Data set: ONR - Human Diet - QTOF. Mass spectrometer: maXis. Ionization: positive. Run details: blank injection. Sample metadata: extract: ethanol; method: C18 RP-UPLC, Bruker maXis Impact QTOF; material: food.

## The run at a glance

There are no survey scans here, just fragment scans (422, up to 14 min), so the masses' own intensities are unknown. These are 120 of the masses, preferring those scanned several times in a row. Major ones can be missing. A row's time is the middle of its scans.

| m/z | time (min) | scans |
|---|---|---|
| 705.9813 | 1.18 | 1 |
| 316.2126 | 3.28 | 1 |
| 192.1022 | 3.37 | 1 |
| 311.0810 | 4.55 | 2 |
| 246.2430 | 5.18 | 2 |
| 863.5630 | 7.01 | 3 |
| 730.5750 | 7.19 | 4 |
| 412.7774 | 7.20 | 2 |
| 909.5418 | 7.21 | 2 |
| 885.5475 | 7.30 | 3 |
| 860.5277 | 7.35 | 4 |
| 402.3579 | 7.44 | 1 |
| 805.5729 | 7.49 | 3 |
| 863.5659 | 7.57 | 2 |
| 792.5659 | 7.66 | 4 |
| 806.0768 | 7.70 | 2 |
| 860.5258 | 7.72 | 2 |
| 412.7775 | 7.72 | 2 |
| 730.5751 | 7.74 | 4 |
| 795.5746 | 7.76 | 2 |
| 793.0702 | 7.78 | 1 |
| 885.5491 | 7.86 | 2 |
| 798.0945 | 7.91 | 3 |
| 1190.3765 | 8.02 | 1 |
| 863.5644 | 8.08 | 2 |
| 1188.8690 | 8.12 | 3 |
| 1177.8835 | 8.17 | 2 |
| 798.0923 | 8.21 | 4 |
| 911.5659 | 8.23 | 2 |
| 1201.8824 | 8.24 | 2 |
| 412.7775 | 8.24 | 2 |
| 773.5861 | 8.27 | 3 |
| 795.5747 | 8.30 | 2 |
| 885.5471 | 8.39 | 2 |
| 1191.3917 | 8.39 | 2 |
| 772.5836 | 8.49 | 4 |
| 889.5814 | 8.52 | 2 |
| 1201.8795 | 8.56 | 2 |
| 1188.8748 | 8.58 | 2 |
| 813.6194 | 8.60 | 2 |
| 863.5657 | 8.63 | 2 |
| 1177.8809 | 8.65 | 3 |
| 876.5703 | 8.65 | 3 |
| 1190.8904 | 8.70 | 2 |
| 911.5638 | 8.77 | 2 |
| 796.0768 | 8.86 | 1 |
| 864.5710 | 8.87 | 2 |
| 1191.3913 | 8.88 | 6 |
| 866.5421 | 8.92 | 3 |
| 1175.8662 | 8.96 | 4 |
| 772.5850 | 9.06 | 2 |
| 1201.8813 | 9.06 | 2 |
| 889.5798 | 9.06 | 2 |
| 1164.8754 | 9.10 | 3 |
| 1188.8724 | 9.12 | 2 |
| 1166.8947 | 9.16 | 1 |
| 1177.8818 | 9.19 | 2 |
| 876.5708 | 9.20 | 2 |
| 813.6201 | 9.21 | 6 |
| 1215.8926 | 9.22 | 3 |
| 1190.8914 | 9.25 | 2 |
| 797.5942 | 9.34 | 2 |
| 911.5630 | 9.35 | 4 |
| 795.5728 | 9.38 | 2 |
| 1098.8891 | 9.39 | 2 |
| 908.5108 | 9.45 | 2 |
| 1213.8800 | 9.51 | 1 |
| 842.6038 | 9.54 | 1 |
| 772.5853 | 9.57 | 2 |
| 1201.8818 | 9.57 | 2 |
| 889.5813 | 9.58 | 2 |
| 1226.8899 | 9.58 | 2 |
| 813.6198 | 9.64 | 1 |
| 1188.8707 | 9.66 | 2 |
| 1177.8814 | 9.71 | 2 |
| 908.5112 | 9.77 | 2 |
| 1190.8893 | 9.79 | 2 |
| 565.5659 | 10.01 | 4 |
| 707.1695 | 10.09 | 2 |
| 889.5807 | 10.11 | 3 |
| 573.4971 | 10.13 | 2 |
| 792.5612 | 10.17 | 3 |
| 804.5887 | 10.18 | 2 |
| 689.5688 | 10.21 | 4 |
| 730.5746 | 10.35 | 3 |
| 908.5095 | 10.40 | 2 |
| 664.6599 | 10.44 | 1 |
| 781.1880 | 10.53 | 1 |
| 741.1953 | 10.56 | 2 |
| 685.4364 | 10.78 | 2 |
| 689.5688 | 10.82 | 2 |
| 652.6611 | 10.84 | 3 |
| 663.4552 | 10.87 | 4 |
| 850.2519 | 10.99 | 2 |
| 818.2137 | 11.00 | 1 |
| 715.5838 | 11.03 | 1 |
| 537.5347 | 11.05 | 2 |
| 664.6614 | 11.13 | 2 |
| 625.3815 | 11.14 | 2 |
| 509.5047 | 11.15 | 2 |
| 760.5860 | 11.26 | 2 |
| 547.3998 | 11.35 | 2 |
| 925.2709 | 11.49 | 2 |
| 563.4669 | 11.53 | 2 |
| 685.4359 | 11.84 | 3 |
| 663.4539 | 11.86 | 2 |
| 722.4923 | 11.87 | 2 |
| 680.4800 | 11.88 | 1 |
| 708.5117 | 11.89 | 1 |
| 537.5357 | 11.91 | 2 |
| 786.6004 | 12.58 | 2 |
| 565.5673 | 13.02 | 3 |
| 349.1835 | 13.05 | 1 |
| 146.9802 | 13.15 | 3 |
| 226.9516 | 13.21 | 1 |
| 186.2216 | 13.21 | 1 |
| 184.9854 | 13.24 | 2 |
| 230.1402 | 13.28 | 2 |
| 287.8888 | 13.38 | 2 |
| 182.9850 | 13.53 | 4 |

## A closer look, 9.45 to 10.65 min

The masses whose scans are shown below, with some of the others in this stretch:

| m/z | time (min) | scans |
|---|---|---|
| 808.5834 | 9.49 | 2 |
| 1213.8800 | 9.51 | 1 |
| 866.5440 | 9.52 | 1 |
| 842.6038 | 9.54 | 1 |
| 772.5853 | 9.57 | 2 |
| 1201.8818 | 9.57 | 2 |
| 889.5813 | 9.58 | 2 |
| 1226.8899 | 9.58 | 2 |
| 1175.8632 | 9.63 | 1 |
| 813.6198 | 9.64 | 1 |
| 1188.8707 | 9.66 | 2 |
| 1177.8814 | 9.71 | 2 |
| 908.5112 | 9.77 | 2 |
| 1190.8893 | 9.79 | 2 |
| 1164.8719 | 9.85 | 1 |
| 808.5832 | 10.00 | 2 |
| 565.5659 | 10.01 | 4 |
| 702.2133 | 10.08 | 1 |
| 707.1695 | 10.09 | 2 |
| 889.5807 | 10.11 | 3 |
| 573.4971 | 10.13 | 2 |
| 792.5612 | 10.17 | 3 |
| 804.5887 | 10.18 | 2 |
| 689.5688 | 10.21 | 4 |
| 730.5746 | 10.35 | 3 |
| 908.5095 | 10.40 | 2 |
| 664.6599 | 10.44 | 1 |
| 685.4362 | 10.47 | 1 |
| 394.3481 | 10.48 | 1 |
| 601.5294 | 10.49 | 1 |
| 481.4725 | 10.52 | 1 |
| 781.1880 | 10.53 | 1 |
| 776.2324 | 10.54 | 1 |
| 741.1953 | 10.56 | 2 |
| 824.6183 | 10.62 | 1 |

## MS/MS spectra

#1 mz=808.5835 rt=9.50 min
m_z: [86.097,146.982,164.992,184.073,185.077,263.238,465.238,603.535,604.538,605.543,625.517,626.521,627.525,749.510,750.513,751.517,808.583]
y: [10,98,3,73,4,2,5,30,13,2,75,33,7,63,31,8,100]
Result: Best ion formula, uncertain: C44H84NNaO8P+. Likely class: Glycerophospholipids. A better scan would help confirm this.
Peaks: 808.583 = precursor; 749.510 = C41H75NaO8P+ loss of C3H9N; 603.535 = C39H71O4+; 465.238 = C23H39NaO6P+; 86.097 = C5H12N+

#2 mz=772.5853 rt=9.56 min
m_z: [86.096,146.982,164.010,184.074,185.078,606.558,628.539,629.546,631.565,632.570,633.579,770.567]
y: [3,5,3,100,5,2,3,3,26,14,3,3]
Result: Ion formula C43H83NO8P+; adduct and structure open.
Peaks: 631.565 = C41H75O4+

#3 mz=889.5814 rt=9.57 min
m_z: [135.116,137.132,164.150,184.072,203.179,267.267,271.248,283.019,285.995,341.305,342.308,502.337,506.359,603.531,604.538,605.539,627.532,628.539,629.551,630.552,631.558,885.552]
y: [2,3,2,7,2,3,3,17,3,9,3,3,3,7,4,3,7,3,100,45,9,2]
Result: Likely formula C47H85O13P ([M+H]+, ion C47H86O13P+).
Peaks: 629.551 = C41H73O4+; 341.305 = C21H41O3+

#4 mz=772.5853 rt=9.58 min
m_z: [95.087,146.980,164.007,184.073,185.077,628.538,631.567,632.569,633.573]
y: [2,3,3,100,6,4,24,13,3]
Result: Ion formula C43H83NO8P+; adduct and structure open.
Peaks: 631.567 = C41H75O4+

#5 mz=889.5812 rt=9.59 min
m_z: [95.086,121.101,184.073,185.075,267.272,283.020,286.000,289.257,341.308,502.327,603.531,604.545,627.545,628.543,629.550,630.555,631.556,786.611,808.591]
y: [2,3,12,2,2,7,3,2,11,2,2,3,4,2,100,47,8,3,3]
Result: Likely formula C47H85O13P ([M+H]+, ion C47H86O13P+).
Peaks: 629.550 = C41H73O4+

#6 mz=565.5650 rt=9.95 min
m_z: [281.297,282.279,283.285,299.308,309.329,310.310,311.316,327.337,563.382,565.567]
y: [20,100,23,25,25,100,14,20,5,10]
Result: Best ion formula, uncertain: C36H73N2O2+. This spectrum alone may not be enough to confirm it.
Structure candidates for C36H72N2O2 [M+H]+, most likely first: N-[2-(hexadecanoylamino)ethyl]octadecanamide, CCCCCCCCCCCCCCCCCC(=O)NCCNC(=O)CCCCCCCCCCCCCCC 7%; CCCCCCCCCCCCCCCC(=O)NCCN(CC)C(=O)CCCCCCCCCCCCCCC (in silico) 3%; other 90%
Peaks: 565.567 = precursor; 327.337 = C20H43N2O+; 310.310 = C20H40NO+; 282.279 = C18H36NO+

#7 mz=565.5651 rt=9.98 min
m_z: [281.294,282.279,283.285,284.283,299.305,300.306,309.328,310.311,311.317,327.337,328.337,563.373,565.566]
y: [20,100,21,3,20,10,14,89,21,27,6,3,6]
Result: [M+H]+ of C36H72N2O2; a weak lead is N-[2-(hexadecanoylamino)ethyl]octadecanamide, CCCCCCCCCCCCCCCCCC(=O)NCCNC(=O)CCCCCCCCCCCCCCC or something close to it.
Structure candidates for C36H72N2O2 [M+H]+, most likely first: N-[2-(hexadecanoylamino)ethyl]octadecanamide, CCCCCCCCCCCCCCCCCC(=O)NCCNC(=O)CCCCCCCCCCCCCCC 46%; other 54%
Peaks: 565.566 = precursor; 327.337 = C20H43N2O+; 310.311 = C20H40NO+; 299.305 = C18H39N2O+; 282.279 = C18H36NO+

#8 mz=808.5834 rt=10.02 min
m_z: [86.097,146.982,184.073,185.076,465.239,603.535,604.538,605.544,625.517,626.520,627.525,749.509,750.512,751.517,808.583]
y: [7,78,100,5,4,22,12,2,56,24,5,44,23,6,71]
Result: Ion C44H84NNaO8P+; neutral C44H84NO8P, RDBE 4; structure open.
Peaks: 808.583 = precursor; 749.509 = C41H75NaO8P+ loss of C3H9N; 603.535 = C39H71O4+; 86.097 = C5H12N+

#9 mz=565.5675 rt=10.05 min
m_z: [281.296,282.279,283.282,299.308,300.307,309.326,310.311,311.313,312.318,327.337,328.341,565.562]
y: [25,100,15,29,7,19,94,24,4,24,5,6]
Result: [M+H]+ of C36H72N2O2; a weak lead is N-[2-(hexadecanoylamino)ethyl]octadecanamide, CCCCCCCCCCCCCCCCCC(=O)NCCNC(=O)CCCCCCCCCCCCCCC or something close to it. Likely class: Fatty Acyls.
Structure candidates for C36H72N2O2 [M+H]+, most likely first: N-[2-(hexadecanoylamino)ethyl]octadecanamide, CCCCCCCCCCCCCCCCCC(=O)NCCNC(=O)CCCCCCCCCCCCCCC 46%; other 54%
Peaks: 565.562 = precursor; 327.337 = C20H43N2O+; 310.311 = C20H40NO+; 309.326 = C20H41N2+; 282.279 = C18H36NO+

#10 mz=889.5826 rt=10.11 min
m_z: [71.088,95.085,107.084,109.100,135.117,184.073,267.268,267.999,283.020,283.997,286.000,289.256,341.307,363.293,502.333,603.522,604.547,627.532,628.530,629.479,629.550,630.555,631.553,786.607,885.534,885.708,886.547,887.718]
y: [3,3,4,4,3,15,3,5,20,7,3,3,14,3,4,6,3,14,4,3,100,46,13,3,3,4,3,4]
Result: Likely formula C47H85O13P ([M+H]+, ion C47H86O13P+).
Peaks: 629.550 = C41H73O4+

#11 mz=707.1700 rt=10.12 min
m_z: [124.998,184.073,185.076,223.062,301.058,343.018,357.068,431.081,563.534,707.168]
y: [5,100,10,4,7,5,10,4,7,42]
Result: Likely siloxane background ion. A better scan would help confirm this.

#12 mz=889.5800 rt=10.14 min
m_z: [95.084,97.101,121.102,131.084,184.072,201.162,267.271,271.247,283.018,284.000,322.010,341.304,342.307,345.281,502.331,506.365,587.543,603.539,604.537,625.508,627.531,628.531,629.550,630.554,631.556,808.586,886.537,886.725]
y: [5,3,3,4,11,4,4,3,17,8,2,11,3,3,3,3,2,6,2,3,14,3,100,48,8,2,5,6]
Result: Probably PI 38:3, C47H85O13P, as [M+H]+. A better scan would help confirm this.
Peaks: 629.550 = C41H73O4+; 341.304 = C21H41O3+

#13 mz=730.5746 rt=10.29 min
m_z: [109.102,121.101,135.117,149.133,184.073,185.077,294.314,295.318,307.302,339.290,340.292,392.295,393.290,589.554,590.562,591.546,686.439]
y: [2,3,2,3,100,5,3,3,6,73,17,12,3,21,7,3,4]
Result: Ion formula C41H81NO7P+; adduct and structure open.
Peaks: 589.554 = C39H73O3+; 392.295 = C27H38NO+; 339.290 = C21H39O3+

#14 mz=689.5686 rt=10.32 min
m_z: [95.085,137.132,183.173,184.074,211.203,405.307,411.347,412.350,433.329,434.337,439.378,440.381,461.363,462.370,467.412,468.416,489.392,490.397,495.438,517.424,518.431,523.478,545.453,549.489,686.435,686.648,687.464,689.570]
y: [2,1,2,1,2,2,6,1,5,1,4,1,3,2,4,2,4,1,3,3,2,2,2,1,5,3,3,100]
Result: Best ion formula, uncertain: C41H78NaO6+.

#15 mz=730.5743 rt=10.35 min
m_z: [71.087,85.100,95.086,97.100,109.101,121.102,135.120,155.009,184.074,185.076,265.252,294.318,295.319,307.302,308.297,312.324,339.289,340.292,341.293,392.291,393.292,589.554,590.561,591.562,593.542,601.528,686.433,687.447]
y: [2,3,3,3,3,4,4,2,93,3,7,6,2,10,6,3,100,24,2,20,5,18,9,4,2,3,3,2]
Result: Ion formula C41H81NO7P+; adduct and structure open.
Peaks: 589.554 = C39H73O3+; 392.291 = C24H40O4+•; 339.289 = C21H39O3+; 265.252 = C18H33O+

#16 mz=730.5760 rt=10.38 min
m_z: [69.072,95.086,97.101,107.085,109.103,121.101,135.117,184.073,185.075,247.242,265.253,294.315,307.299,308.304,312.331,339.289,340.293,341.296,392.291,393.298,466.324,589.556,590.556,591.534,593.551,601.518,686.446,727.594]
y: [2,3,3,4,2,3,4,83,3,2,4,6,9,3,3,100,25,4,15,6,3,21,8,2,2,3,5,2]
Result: Ion formula C41H81NO7P+; adduct and structure open.
Peaks: 589.556 = C39H73O3+; 392.291 = C24H40O4+•; 339.289 = C21H39O3+; 307.299 = C21H39O+; 294.315 = C20H40N+; 107.085 = C8H11+

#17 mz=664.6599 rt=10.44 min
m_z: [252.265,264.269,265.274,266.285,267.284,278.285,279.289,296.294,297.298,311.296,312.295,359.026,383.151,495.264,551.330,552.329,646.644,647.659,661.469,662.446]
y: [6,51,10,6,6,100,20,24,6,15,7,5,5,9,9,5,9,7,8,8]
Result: Lipid Cer 43:1;O2 (C43H85NO3, [M+H]+); chains and positions are not fixed.
Peaks: 278.285 = C19H36N+; 264.269 = C18H34N+

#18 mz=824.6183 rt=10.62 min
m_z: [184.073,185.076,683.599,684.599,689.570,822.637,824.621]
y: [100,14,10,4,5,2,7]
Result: Ion formula C47H87NO8P+; adduct and structure open.
Peaks: 824.621 = precursor; 683.599 = C45H79O4+

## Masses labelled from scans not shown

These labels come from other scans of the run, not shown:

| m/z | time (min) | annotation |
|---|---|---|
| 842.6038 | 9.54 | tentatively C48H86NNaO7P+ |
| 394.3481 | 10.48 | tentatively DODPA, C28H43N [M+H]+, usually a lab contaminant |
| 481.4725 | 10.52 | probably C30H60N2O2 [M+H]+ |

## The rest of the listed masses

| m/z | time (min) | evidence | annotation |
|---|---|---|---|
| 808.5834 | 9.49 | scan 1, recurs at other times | tentatively C44H84NNaO8P+ (perhaps background, or a peak's tail) |
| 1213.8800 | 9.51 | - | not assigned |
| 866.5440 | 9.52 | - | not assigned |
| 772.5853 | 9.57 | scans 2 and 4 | C43H83NO8P+ |
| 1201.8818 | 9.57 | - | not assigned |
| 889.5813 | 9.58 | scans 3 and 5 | probably C47H85O13P [M+H]+ |
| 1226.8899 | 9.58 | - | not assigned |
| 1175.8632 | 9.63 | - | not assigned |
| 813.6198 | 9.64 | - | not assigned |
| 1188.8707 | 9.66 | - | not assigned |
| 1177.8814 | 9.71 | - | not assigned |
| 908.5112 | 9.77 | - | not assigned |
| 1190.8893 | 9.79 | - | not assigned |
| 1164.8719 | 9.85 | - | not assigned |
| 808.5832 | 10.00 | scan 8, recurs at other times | C44H84NNaO8P+ (perhaps background, or a peak's tail) |
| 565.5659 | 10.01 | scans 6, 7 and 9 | tentatively N-[2-(hexadecanoylamino)ethyl]octadecanamide or an isomer, C36H72N2O2 [M+H]+, usually a lab contaminant |
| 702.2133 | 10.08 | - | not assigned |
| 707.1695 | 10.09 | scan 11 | probably a siloxane background ion |
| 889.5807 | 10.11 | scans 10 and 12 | likely PI 38:3, C47H85O13P [M+H]+ |
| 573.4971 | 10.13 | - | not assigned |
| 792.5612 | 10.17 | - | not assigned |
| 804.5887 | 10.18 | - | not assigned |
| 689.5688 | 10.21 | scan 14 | tentatively C41H78NaO6+ |
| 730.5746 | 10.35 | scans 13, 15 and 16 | C41H81NO7P+ |
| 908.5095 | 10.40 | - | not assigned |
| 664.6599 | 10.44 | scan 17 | Cer 43:1;O2, C43H85NO3 [M+H]+ |
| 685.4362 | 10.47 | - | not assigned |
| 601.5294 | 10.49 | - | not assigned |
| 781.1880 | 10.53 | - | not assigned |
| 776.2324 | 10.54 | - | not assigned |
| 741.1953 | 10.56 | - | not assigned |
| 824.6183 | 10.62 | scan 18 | C47H87NO8P+ |